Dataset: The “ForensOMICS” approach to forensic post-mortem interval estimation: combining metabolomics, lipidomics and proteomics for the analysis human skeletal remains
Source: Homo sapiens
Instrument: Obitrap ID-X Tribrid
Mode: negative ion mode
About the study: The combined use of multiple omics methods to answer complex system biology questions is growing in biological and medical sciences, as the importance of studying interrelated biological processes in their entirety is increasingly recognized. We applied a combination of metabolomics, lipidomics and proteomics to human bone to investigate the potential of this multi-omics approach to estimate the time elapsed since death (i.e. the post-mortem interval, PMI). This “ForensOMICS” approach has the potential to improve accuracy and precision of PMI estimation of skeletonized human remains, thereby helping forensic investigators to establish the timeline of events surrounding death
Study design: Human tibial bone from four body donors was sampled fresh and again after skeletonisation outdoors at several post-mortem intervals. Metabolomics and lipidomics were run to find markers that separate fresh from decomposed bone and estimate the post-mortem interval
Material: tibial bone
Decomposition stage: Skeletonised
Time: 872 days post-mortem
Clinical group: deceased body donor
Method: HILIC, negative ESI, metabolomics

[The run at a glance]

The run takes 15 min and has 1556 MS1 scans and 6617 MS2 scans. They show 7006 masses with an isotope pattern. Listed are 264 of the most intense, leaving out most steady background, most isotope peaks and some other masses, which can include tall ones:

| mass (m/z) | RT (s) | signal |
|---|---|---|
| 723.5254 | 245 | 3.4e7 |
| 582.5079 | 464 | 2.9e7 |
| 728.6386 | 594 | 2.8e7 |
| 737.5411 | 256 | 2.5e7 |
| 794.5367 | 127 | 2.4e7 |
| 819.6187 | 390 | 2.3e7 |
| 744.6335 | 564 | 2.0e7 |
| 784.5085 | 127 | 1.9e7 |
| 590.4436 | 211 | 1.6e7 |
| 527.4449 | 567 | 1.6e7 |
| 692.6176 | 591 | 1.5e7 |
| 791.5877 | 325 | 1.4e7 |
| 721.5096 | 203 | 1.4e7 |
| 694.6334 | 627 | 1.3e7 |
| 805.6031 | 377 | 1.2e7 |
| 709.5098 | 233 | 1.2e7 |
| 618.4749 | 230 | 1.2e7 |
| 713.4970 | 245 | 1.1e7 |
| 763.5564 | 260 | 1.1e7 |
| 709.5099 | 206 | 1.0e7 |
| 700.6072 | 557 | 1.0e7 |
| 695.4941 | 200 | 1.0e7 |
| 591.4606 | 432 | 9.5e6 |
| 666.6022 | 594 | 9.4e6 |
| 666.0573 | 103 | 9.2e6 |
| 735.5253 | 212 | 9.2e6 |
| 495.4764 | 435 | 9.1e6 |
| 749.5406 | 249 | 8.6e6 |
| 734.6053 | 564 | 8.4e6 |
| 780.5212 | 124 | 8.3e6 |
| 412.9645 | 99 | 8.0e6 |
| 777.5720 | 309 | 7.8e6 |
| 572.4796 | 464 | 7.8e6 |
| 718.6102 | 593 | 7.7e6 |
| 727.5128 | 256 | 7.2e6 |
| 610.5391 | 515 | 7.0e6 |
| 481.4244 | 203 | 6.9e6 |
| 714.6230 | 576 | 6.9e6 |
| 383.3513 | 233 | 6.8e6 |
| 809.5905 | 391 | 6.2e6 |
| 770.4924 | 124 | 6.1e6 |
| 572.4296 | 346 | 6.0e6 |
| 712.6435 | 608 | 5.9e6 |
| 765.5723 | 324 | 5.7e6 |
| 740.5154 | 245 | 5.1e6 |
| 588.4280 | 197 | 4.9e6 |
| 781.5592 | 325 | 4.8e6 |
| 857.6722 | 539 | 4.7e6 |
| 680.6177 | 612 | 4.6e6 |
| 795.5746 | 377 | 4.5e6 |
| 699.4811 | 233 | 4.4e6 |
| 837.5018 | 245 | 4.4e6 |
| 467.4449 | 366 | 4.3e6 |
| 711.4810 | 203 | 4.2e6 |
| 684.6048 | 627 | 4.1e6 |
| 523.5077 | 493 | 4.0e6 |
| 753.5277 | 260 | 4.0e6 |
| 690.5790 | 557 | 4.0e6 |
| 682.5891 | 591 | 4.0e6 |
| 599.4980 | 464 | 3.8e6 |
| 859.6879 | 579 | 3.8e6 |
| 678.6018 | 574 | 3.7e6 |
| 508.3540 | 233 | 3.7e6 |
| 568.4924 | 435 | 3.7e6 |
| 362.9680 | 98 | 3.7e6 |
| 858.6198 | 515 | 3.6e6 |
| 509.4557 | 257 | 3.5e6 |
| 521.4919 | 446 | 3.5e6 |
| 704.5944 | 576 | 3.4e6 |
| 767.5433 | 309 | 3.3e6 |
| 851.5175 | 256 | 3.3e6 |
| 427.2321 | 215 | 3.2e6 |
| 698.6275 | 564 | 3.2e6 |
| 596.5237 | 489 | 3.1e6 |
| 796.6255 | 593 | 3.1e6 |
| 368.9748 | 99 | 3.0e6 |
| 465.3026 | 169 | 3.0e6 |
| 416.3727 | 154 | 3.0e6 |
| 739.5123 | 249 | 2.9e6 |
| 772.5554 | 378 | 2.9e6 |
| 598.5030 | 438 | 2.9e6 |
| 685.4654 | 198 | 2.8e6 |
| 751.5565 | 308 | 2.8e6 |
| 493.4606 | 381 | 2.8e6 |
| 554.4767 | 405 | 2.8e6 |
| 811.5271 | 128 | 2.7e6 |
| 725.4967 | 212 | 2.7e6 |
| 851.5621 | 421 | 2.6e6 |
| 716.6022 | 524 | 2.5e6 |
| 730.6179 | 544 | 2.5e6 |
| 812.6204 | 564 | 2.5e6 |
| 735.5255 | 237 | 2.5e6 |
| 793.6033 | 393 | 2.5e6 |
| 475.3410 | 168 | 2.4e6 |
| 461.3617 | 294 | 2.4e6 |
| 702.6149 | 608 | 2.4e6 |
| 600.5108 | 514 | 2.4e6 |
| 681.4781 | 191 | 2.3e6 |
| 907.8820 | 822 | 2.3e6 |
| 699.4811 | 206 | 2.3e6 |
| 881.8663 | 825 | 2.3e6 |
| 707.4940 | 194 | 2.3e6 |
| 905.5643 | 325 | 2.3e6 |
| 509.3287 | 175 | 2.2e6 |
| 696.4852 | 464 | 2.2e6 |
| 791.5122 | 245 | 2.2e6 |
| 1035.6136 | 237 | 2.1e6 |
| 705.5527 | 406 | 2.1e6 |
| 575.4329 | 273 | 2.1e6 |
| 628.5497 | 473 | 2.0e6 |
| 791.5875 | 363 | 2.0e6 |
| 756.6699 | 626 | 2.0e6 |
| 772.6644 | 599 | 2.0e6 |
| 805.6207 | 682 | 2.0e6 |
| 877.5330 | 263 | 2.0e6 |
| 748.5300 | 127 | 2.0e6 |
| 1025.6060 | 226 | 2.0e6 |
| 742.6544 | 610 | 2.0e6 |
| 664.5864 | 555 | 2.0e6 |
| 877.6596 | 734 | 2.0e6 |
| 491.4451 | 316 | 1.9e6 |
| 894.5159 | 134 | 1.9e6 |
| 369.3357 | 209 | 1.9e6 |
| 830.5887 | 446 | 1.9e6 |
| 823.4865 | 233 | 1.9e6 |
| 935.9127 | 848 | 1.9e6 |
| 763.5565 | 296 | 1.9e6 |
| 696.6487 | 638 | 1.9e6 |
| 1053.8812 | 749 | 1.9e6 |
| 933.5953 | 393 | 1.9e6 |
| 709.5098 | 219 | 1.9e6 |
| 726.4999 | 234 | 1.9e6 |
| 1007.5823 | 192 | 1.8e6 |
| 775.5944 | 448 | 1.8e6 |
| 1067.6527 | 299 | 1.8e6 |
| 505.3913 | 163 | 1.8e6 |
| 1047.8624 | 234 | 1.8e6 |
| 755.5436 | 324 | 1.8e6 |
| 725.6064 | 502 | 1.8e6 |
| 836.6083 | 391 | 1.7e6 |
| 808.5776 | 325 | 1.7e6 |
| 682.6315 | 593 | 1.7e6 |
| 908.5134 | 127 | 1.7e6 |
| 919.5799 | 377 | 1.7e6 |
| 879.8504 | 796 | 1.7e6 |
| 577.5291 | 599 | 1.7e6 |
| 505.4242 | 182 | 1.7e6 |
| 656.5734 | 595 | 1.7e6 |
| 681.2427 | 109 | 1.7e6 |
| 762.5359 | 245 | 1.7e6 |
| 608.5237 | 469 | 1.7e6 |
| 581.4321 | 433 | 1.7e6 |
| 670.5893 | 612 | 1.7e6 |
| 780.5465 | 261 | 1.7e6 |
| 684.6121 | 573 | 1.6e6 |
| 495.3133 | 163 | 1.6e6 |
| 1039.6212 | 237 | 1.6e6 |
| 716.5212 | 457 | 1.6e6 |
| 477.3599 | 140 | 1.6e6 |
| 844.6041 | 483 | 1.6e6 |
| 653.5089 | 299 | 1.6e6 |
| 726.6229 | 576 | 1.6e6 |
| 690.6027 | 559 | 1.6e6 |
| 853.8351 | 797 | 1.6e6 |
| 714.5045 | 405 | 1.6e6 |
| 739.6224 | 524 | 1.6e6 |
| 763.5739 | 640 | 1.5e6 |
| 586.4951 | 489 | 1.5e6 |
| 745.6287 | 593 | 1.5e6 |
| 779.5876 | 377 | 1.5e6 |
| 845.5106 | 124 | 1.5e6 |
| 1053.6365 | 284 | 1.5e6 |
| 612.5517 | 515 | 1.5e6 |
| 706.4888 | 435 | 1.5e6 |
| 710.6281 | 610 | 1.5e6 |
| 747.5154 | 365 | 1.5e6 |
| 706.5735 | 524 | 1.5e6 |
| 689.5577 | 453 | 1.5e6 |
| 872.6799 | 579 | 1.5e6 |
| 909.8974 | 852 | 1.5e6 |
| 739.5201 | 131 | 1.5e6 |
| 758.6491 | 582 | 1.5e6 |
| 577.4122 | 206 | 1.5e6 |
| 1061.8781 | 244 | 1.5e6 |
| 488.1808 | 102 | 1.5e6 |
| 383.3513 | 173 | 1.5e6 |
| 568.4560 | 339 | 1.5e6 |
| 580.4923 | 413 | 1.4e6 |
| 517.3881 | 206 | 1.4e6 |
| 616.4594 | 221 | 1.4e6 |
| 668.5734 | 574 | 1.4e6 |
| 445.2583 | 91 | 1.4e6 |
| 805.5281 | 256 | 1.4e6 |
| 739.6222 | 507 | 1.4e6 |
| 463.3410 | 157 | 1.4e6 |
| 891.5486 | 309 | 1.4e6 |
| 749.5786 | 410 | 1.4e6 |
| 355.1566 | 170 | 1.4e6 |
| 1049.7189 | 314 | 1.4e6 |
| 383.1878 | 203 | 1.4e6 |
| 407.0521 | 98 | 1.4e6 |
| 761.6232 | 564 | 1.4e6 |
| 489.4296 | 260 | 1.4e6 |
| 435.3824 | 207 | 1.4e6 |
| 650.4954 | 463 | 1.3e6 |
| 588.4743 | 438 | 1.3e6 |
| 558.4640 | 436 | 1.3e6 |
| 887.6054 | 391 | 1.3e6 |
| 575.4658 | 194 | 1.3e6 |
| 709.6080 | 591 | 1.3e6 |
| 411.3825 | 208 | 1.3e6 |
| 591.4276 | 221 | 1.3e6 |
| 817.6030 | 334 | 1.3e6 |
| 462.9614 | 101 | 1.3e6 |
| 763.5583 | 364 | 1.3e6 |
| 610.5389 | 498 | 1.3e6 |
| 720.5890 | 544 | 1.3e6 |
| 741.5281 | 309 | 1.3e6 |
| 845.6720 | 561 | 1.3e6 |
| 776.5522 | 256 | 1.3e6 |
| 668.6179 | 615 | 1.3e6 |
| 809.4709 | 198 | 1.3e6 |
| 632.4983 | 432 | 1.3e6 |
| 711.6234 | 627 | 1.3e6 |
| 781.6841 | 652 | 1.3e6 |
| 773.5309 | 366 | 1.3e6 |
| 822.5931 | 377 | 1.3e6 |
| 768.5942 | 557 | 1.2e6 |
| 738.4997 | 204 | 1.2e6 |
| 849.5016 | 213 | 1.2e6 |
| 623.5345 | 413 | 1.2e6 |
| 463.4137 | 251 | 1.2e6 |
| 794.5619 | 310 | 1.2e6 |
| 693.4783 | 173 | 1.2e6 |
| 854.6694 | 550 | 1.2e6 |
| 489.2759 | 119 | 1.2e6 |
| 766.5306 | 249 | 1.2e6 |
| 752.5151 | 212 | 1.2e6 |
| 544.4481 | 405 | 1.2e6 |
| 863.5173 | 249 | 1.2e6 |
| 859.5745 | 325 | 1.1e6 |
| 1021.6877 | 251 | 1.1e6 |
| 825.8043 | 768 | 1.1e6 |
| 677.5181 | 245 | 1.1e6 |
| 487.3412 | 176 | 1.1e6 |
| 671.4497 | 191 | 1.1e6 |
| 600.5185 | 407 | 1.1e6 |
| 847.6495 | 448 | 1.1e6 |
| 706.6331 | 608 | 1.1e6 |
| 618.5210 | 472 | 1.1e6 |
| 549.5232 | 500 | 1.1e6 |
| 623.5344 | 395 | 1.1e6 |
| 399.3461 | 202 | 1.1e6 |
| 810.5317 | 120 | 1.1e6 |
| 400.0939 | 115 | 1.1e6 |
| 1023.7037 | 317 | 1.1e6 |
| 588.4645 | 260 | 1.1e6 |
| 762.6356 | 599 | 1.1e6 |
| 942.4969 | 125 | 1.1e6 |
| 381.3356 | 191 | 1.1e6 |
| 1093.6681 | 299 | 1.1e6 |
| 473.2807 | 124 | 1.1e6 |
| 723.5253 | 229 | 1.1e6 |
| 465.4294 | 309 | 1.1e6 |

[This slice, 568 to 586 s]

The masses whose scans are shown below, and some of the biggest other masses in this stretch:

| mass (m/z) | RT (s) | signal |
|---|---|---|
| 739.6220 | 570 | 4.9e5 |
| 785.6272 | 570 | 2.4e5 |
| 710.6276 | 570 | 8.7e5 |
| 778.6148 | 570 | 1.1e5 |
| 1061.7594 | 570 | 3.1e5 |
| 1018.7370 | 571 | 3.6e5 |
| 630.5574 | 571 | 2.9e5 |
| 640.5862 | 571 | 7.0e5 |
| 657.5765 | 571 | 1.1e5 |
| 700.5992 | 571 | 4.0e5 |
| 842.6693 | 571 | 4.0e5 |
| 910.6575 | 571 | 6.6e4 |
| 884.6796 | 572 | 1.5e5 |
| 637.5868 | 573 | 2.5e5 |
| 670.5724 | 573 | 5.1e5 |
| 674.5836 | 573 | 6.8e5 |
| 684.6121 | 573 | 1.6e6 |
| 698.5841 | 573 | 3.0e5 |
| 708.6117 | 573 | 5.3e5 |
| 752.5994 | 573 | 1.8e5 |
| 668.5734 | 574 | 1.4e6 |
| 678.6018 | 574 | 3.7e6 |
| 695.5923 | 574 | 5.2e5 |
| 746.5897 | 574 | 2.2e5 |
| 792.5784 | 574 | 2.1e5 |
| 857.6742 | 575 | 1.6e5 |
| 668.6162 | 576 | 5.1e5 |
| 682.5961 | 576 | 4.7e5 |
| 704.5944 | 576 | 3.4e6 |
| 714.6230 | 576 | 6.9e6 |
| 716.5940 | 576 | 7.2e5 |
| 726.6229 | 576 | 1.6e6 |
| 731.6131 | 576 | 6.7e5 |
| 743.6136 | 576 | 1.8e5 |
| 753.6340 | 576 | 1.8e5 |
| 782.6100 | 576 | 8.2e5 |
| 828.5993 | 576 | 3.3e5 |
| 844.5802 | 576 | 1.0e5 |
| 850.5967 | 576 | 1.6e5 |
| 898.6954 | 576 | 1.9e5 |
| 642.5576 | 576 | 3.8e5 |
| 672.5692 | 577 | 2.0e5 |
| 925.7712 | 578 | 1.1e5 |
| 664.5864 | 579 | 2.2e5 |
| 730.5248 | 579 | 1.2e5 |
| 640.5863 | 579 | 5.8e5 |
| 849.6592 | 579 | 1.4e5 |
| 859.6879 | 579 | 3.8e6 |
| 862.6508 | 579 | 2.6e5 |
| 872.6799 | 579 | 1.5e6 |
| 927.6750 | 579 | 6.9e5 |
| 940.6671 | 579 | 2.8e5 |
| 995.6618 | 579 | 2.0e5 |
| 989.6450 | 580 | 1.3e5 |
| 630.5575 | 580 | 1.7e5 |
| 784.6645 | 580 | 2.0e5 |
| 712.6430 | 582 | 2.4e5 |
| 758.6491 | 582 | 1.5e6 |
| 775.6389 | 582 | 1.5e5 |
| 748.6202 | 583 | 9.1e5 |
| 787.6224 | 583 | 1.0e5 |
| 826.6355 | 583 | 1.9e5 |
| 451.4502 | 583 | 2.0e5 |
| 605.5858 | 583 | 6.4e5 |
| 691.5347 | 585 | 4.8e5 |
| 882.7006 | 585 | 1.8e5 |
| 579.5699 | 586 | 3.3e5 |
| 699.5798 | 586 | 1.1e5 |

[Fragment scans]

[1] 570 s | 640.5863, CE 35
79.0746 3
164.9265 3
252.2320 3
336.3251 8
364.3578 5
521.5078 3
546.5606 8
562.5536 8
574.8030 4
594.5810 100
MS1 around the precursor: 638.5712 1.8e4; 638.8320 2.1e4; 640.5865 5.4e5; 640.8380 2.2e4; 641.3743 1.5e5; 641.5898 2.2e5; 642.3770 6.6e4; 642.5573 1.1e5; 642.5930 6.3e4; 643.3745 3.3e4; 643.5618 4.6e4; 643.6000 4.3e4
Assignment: Composition C39H78NO5-; not identified further. Likely class: Sphingolipids.
Peaks: 594.5810: C38H76NO3-; 562.5536: C37H72NO2-; 546.5606: C37H72NO-; 336.3251: C22H42NO-

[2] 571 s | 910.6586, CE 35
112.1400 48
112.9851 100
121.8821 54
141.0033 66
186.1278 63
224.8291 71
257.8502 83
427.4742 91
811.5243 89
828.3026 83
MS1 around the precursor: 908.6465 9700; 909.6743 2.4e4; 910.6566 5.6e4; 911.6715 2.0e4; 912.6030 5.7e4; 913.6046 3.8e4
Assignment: Tentative composition C49H93NNaO12-. This ion alone may not settle the call. Some main peaks are unassigned, so the spectrum may be mixed.

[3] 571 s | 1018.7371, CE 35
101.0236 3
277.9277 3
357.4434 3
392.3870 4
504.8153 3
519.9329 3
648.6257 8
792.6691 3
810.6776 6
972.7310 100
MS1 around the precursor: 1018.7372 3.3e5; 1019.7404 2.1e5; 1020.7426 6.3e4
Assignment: Composition C55H104NO15-; not identified further. Likely class: Sphingolipids.
Peaks: 972.7310: C54H102NO13-; 810.6776: C48H92NO8-; 648.6257: C42H82NO3-; 392.3870: C26H50NO-

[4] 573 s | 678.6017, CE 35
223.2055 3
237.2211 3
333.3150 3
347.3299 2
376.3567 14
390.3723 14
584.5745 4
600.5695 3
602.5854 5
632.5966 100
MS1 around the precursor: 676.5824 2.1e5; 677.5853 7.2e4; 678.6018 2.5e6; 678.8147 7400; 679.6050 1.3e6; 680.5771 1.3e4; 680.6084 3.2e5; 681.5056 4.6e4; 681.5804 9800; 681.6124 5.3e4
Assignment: Composition C42H80NO5-; not identified further. Likely class: Sphingolipids.
Peaks: 632.5966: C41H78NO3-; 602.5854: C40H76NO2-; 390.3723: C26H48NO-; 376.3567: C25H46NO-

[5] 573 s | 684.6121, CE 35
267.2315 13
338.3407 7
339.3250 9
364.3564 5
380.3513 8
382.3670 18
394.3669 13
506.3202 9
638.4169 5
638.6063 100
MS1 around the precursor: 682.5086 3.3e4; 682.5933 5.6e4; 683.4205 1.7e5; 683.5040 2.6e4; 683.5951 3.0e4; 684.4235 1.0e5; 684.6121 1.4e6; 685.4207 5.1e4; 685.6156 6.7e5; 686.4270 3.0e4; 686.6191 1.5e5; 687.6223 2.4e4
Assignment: Composition C41H82NO6-; not identified further. Likely class: Sphingolipids.
Peaks: 638.6063: C40H80NO4-; 394.3669: C25H48NO2-; 382.3670: C24H48NO2-; 380.3513: C24H46NO2-; 364.3564: C24H46NO-; 339.3250: C22H43O2-; 338.3407: C22H44NO-; 267.2315: C17H31O2-

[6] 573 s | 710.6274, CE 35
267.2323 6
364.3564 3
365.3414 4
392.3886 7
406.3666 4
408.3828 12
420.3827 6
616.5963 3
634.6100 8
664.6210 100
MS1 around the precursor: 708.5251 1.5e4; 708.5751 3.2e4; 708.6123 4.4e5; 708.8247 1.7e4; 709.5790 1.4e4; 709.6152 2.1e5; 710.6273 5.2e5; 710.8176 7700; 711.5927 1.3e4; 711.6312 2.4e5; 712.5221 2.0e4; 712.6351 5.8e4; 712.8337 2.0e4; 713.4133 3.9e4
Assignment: Composition C43H84NO6-; not identified further. Likely class: Sphingolipids.
Peaks: 664.6210: C42H82NO4-; 634.6100: C41H80NO3-; 420.3827: C27H50NO2-; 408.3828: C26H50NO2-; 406.3666: C26H48NO2-; 392.3886: C26H50NO-; 365.3414: C24H45O2-; 267.2323: C17H31O2-

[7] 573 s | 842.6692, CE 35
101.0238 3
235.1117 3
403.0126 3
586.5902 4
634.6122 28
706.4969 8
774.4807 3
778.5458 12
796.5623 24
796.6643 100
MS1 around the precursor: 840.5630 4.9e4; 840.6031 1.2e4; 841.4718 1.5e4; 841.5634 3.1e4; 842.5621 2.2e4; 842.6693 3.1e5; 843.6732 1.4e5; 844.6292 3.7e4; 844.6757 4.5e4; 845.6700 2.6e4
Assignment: Composition C48H92NO10-; not identified further.
Peaks: 796.6643: C47H90NO8-; 634.6122: C41H80NO3-; 586.5902: C40H76NO-

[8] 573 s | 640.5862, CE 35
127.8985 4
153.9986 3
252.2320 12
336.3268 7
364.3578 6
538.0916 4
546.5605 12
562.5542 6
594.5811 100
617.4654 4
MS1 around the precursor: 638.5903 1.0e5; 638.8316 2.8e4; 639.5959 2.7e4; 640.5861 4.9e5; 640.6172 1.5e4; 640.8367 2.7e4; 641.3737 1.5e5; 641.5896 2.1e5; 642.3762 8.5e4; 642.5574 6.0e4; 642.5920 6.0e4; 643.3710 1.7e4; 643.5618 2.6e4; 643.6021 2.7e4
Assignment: Composition C39H78NO5-; not identified further.
Peaks: 594.5811: C38H76NO3-; 562.5542: C37H72NO2-; 546.5605: C37H72NO-; 252.2320: C16H30NO-

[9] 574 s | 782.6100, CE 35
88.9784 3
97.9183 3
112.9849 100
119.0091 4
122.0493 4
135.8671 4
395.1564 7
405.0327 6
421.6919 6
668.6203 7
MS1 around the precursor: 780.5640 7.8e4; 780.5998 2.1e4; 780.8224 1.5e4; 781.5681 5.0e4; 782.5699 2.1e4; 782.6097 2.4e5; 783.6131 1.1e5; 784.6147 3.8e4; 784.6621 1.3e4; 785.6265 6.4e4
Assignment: Composition C43H85NNaO9-; not identified further. This ion alone may not settle the call.
Peaks: 112.9849: C2H2NaO4-

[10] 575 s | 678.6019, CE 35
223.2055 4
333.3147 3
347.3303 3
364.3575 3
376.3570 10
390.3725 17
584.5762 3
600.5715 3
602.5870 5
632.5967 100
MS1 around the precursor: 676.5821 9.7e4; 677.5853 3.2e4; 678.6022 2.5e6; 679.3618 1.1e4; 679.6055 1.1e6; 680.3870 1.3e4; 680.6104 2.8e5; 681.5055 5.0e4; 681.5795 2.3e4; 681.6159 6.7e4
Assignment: Composition C42H80NO5-; not identified further. Likely class: Sphingolipids.
Peaks: 632.5967: C41H78NO3-; 390.3725: C26H48NO-; 376.3570: C25H46NO-

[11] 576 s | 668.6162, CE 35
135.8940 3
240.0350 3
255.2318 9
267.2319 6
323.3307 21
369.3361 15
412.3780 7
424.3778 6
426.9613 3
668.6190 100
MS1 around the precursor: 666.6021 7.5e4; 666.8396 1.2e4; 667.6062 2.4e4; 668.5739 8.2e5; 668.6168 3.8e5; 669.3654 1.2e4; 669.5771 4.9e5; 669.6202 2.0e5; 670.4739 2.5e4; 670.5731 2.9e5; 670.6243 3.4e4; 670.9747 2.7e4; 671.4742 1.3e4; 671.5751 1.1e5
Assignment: Composition C41H82NO5-; not identified further. Likely class: Sphingolipids.
Peaks: 668.6190: C41H82NO5- (precursor); 424.3778: C26H50NO3-; 412.3780: C25H50NO3-; 369.3361: C23H45O3-; 323.3307: C22H43O-; 267.2319: C17H31O2-; 255.2318: C16H31O2-

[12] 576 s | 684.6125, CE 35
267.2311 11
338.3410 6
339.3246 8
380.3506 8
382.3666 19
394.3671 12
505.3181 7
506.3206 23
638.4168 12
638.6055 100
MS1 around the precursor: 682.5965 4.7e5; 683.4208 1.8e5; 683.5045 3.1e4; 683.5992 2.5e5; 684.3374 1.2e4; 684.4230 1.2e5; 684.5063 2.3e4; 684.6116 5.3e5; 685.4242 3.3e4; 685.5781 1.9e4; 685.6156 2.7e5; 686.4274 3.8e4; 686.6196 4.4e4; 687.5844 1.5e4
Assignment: Composition C41H82NO6-; not identified further.
Peaks: 638.6055: C40H80NO4-; 394.3671: C25H48NO2-; 382.3666: C24H48NO2-; 380.3506: C24H46NO2-; 339.3246: C22H43O2-; 338.3410: C22H44NO-; 267.2311: C17H31O2-

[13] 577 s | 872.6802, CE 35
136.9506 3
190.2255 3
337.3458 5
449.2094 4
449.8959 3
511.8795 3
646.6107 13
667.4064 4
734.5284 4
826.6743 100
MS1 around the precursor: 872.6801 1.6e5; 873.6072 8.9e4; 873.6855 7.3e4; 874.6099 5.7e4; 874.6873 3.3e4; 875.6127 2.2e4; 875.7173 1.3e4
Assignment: Composition C49H94NO11-; not identified further.
Peaks: 826.6743: C48H92NO9-; 646.6107: C42H80NO3-; 337.3458: C23H45O-

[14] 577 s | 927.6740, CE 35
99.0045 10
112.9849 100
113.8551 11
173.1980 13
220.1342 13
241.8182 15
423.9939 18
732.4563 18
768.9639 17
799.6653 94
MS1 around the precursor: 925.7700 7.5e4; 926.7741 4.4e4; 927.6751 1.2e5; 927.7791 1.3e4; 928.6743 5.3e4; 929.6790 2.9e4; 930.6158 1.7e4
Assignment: Composition C49H97N2NaO10P-; not identified further. This ion alone may not settle the call.
Peaks: 112.9849: C2H2NaO4-

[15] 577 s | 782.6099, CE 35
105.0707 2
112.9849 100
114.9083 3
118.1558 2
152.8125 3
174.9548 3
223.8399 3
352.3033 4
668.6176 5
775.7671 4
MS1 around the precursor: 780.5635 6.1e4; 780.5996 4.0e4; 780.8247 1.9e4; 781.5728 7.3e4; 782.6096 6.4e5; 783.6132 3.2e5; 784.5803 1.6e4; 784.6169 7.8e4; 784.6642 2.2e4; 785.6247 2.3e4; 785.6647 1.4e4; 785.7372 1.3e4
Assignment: Appears at about the same time as scan 11, and the two masses fit one molecule, C41H83NO5, as [M-H]- there and [M+CF3COO]- here. From this scan alone: Composition C43H85NNaO9-; not identified further. This ion alone may not settle the call.
Peaks: 668.6176: C41H82NO5-; 112.9849: C2H2NaO4-

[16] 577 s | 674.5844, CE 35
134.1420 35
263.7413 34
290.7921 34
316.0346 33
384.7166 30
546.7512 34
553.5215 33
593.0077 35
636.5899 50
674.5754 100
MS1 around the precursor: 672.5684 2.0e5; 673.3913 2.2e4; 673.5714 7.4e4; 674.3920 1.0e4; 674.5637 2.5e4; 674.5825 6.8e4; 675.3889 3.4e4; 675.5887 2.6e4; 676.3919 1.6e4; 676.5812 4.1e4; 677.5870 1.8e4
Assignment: Comes out with scan 5, and the two masses fit one molecule, C40H81NO4, as [M+HCOO]- there and [M+Cl]- here. Going by this scan only: Likely inorganic or metal-containing ion.

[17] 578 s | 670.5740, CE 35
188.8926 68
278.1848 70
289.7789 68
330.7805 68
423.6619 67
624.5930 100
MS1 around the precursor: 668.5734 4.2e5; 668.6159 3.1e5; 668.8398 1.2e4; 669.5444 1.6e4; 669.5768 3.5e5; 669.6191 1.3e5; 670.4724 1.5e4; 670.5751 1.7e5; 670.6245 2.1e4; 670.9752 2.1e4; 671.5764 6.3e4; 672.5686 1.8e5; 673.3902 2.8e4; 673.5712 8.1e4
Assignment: Likely inorganic or metal-containing ion.

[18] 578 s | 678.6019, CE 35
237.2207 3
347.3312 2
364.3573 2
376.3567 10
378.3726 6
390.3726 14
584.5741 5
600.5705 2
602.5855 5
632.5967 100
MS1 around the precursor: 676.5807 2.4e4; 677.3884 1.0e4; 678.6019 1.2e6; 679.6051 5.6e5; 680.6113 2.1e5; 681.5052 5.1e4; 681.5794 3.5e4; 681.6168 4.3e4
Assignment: Composition C42H80NO5-; not identified further. Likely class: Sphingolipids.
Peaks: 632.5967: C41H78NO3-; 602.5855: C40H76NO2-; 584.5741: C40H74NO-; 390.3726: C26H48NO-; 378.3726: C25H48NO-; 376.3567: C25H46NO-

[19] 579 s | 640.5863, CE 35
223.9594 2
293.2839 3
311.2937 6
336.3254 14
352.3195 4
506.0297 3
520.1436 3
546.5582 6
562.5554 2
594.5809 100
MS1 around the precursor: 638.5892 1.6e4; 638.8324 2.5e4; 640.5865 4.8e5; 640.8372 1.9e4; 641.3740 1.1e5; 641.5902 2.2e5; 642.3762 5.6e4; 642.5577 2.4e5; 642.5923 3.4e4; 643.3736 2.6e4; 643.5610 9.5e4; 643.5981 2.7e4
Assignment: Composition C39H78NO5-; not identified further.
Peaks: 594.5809: C38H76NO3-; 546.5582: C37H72NO-; 336.3254: C22H42NO-; 311.2937: C20H39O2-

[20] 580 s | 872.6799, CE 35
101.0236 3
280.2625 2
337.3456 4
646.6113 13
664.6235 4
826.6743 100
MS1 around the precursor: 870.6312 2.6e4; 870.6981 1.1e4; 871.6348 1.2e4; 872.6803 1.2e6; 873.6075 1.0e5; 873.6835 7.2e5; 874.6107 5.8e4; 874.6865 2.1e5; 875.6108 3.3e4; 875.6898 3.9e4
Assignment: Composition C49H94NO11-; not identified further.
Peaks: 826.6743: C48H92NO9-; 646.6113: C42H80NO3-

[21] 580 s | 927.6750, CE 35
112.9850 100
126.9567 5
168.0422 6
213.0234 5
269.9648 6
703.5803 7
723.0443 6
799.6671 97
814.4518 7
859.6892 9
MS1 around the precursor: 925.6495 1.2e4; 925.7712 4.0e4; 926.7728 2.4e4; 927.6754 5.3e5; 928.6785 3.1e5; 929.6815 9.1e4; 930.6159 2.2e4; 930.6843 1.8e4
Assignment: Composition C49H97N2NaO10P-; not identified further. This ion alone may not settle the call.
Peaks: 799.6671: C46H92N2O6P-; 269.9648: C5H5NO10P-; 126.9567: C2HNaO3P-; 112.9850: C2H2NaO4-

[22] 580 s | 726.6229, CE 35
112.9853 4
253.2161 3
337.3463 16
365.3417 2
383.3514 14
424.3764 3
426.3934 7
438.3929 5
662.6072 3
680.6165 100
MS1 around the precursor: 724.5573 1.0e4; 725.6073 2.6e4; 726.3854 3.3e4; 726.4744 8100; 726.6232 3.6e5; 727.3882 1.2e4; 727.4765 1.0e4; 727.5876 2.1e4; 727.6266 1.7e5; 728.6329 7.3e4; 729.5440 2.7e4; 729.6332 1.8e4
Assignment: Composition C43H84NO7-; not identified further.
Peaks: 680.6165: C42H82NO5-; 438.3929: C27H52NO3-; 426.3934: C26H52NO3-; 383.3514: C24H47O3-; 337.3463: C23H45O-

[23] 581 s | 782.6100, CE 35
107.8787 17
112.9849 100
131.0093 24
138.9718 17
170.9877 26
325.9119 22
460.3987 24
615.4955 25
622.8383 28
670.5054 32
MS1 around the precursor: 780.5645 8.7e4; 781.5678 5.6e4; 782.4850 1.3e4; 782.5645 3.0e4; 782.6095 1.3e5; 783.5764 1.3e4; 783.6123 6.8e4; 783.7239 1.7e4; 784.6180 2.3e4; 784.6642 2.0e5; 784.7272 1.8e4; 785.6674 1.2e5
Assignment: Appears at about the same time as scan 11, and together they fit one molecule, C41H83NO5, as [M-H]- there and [M+CF3COO]- here. Without that clue: Tentative composition C43H85NNaO9-. This ion alone may not settle the call.

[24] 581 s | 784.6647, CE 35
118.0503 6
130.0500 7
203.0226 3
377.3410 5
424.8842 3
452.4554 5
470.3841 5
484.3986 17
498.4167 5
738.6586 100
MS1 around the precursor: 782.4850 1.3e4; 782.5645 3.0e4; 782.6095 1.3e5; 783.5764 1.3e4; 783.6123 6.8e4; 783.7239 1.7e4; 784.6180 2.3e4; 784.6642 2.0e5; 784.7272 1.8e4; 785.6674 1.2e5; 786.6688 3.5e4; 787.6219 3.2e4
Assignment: Tentative composition C46H90NO8-.
Peaks: 738.6586: C45H88NO6-; 484.3986: C28H54NO5-; 377.3410: C25H45O2-; 130.0500: C5H8NO3-; 118.0503: C4H8NO3-

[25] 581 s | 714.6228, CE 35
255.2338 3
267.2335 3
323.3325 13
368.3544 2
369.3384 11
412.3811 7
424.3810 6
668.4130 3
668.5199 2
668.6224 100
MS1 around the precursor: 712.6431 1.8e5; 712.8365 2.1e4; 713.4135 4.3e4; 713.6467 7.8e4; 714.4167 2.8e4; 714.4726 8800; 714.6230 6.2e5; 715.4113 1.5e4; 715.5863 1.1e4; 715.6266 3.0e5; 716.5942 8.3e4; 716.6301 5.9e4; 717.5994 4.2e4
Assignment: Elutes with scan 11, and together they fit one molecule, C41H83NO5, as [M-H]- there and [M+HCOO]- here. So this ion is probably C42H84NO7-.

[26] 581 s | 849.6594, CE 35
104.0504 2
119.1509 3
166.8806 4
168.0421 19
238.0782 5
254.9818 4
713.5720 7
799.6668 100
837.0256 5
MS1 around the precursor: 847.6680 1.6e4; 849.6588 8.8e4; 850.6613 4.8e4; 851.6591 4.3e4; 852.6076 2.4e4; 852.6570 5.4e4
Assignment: Tentative composition C47H95ClN2O6P-.

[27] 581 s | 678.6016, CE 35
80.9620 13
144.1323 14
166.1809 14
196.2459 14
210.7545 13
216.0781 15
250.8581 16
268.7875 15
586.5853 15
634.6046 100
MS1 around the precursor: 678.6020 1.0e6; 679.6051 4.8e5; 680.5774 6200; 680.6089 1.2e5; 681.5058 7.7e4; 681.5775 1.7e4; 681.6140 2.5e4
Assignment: Likely inorganic or metal-containing ion.

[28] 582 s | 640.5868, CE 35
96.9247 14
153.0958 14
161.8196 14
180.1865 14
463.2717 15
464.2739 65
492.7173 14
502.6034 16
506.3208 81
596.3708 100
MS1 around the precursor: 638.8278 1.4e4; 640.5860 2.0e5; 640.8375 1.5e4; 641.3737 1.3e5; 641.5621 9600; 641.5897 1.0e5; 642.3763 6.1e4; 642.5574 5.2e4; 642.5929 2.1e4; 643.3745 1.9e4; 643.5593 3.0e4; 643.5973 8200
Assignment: Composition C39H78NO5-; not identified further. A better scan would help confirm this. Some main peaks are unassigned, so the spectrum may be mixed.

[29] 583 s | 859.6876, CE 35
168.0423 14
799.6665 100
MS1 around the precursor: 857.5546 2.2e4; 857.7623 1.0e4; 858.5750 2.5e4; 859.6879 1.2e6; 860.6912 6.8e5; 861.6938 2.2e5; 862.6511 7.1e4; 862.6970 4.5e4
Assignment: Elutes with scan 26, and the two masses fit one molecule, C47H95N2O6P, as [M+Cl]- there and [M+HCOO]- here. Likely the lipid SM 42:1;O2 (C47H95N2O6P, [M+HCOO]-).
Peaks: 799.6665: C46H92N2O6P-; 168.0423: C4H11NO4P-

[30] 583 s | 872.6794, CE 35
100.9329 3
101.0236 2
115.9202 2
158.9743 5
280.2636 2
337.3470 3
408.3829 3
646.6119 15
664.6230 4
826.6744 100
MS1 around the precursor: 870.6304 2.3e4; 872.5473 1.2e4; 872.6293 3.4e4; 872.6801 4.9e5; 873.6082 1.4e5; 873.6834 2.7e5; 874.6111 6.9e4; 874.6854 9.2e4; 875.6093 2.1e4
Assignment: Composition C49H94NO11-; not identified further.
Peaks: 826.6744: C48H92NO9-; 646.6119: C42H80NO3-

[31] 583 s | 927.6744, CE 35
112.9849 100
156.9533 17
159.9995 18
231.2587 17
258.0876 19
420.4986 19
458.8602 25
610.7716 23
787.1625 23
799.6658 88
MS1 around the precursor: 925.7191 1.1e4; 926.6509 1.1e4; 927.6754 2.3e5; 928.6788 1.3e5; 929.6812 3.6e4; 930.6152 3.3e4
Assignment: Comes out with scan 29, and together they fit one molecule, C47H95N2O6P, as [M+HCOO]- there and [M+HCOO+HCOONa]- here. The ion is then C49H97N2NaO10P-.
Peaks: 799.6658: C46H92N2O6P-; 258.0876: C15H14O4-•; 159.9995: C5H4O6-•; 156.9533: CH2O7P-; 112.9849: C2H2NaO4-

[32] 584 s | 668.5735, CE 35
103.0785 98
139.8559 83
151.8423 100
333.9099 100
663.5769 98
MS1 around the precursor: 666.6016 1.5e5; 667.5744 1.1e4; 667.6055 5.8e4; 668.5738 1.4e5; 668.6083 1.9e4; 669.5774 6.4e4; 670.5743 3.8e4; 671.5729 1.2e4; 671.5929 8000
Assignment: Appears at about the same time as scan 4, and together they fit one molecule, C41H79NO3, as [M+HCOO]- there and [M+Cl]- here. Without that clue: Likely inorganic or metal-containing ion.

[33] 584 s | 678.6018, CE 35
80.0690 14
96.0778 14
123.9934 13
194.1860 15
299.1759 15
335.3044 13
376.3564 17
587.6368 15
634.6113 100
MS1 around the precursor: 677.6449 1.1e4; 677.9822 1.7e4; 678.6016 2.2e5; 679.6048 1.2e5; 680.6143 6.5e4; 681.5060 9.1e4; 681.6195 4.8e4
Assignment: Tentative composition C42H80NO5-. A better scan would help confirm this.
Peaks: 634.6113: C41H80NO3-; 376.3564: C25H46NO-

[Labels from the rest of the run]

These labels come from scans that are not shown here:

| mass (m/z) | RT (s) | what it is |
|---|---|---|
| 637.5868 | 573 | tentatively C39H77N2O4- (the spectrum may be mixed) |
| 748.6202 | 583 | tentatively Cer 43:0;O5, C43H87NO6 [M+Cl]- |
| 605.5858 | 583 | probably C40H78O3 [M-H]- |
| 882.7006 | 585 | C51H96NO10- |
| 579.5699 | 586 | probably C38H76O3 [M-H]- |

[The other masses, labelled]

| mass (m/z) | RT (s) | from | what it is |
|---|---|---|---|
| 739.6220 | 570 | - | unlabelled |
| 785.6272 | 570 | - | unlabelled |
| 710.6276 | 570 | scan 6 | C43H84NO6-, which with 700.5992 and 778.6148 fits [M+HCOO]- of C42H83NO4 |
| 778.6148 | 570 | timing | probably [M+HCOO+HCOONa]- of the molecule that gives 710.6276 (C42H83NO4) |
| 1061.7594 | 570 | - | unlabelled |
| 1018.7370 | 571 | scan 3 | C55H104NO15- |
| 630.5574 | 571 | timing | probably [M+Cl]- of the molecule that gives 640.5862 (C38H77NO3) |
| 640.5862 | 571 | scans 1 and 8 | C39H78NO5-, which with 630.5574 and 657.5765 fits [M+HCOO]- of C38H77NO3 |
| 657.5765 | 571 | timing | probably [M+NO3]- of the molecule that gives 640.5862 (C38H77NO3) |
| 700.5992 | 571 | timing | probably [M+Cl]- of the molecule that gives 710.6276 (C42H83NO4) |
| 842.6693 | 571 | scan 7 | C48H92NO10- |
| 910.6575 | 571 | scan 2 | tentatively C49H93NNaO12- (the spectrum may be mixed) |
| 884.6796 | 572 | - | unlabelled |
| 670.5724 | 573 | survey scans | probably an isotope peak of 668.5734 |
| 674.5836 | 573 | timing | probably [M+Cl]- of the molecule that gives 684.6121 (C40H81NO4) |
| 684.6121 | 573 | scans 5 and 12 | C41H82NO6-, which with 674.5836 and 752.5994 fits [M+HCOO]- of C40H81NO4 |
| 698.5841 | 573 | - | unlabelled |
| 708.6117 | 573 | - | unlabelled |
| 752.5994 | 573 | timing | probably [M+HCOO+HCOONa]- of the molecule that gives 684.6121 (C40H81NO4) |
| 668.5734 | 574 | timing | probably [M+Cl]- of the molecule that gives 678.6018 (C41H79NO3) |
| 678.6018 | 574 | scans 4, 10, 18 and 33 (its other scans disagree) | C42H80NO5-, which with 668.5734, 695.5923 and 746.5897 fits [M+HCOO]- of C41H79NO3 |
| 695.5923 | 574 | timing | probably [M+NO3]- of the molecule that gives 678.6018 (C41H79NO3) |
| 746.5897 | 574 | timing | probably [M+HCOO+HCOONa]- of the molecule that gives 678.6018 (C41H79NO3) |
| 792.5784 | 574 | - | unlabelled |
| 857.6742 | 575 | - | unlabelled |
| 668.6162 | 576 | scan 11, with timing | probably [M-H]- of the molecule that gives 714.6230 (tentatively C41H83NO5) |
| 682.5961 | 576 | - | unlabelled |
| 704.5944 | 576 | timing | probably [M+Cl]- of the molecule that gives 714.6230 (tentatively C41H83NO5) |
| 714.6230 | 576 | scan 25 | tentatively C42H84NO7-, which with 668.6162, 704.5944, 731.6131 and 782.6100 fits [M+HCOO]- of C41H83NO5 |
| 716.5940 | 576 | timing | probably [M+Cl]- of the molecule that gives 726.6229 (C42H83NO5) |
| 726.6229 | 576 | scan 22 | C43H84NO7-, which with 716.5940 and 743.6136 fits [M+HCOO]- of C42H83NO5 |
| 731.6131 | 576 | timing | probably [M+NO3]- of the molecule that gives 714.6230 (tentatively C41H83NO5) |
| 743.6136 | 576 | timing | probably [M+NO3]- of the molecule that gives 726.6229 (C42H83NO5) |
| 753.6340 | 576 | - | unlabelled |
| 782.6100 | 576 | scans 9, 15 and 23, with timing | probably [M+HCOO+HCOONa]- of the molecule that gives 714.6230 (tentatively C41H83NO5) |
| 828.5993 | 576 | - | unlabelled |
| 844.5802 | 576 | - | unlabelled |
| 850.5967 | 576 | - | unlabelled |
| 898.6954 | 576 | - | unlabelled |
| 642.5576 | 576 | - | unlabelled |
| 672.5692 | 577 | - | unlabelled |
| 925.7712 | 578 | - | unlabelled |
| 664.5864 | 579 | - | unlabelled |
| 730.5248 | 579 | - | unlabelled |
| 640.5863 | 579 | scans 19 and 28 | C39H78NO5- |
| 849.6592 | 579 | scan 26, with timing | probably [M+Cl]- of the molecule that gives 859.6879 (likely SM 42:1;O2) |
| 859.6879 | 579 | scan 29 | likely SM 42:1;O2, C47H95N2O6P [M+HCOO]- |
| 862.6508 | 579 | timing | probably [M+Cl]- of the molecule that gives 872.6799 (C48H93NO9) |
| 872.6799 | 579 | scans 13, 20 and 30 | C49H94NO11-, which with 862.6508 and 940.6671 fits [M+HCOO]- of C48H93NO9 |
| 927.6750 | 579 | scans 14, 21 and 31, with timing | probably [M+HCOO+HCOONa]- of the molecule that gives 859.6879 (likely SM 42:1;O2) |
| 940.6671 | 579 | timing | probably [M+HCOO+HCOONa]- of the molecule that gives 872.6799 (C48H93NO9) |
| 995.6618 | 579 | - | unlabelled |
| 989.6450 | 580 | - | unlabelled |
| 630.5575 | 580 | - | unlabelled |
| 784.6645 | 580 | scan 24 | tentatively C46H90NO8- |
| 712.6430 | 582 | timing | probably [M-H]- of the molecule that gives 748.6202 (tentatively Cer 43:0;O5) |
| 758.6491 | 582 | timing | probably [M+HCOO]- of the molecule that gives 748.6202 (tentatively Cer 43:0;O5) |
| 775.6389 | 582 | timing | probably [M+NO3]- of the molecule that gives 748.6202 (tentatively Cer 43:0;O5) |
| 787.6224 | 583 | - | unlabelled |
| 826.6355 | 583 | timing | probably [M+CF3COO]- of the molecule that gives 748.6202 (tentatively Cer 43:0;O5) |
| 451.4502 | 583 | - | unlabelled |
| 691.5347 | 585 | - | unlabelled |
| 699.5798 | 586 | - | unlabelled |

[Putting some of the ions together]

- At 570 s, 3 masses probably come from one molecule, C42H83NO4: 710.6276 [M+HCOO]-, 700.5992 [M+Cl]- and 778.6148 [M+HCOO+HCOONa]-.
- At 571 s, 3 masses probably come from one molecule, C38H77NO3: 640.5862 [M+HCOO]-, 630.5574 [M+Cl]- and 657.5765 [M+NO3]-.
- At 573 s, 3 masses probably come from one molecule, C40H81NO4: 684.6121 [M+HCOO]-, 674.5836 [M+Cl]- and 752.5994 [M+HCOO+HCOONa]-.
- At 574 s, 4 masses probably come from one molecule, C41H79NO3: 678.6018 [M+HCOO]-, 668.5734 [M+Cl]-, 695.5923 [M+NO3]- and 746.5897 [M+HCOO+HCOONa]-.
- At 576 s, 5 masses probably come from one molecule, C41H83NO5: 714.6230 [M+HCOO]-, 668.6162 [M-H]-, 704.5944 [M+Cl]-, 731.6131 [M+NO3]- and 782.6100 [M+HCOO+HCOONa]-.
- At 576 s, 3 masses probably come from one molecule, C42H83NO5: 726.6229 [M+HCOO]-, 716.5940 [M+Cl]- and 743.6136 [M+NO3]-.
- At 579 s, 3 masses probably come from one molecule, likely SM 42:1;O2 (C47H95N2O6P): 859.6879 [M+HCOO]-, 849.6592 [M+Cl]- and 927.6750 [M+HCOO+HCOONa]-.
- At 579 s, 3 masses probably come from one molecule, C48H93NO9: 872.6799 [M+HCOO]-, 862.6508 [M+Cl]- and 940.6671 [M+HCOO+HCOONa]-.
- At 583 s, 5 masses probably come from one molecule, tentatively Cer 43:0;O5 (C43H87NO6): 748.6202 [M+Cl]-, 712.6430 [M-H]-, 758.6491 [M+HCOO]-, 775.6389 [M+NO3]- and 826.6355 [M+CF3COO]-.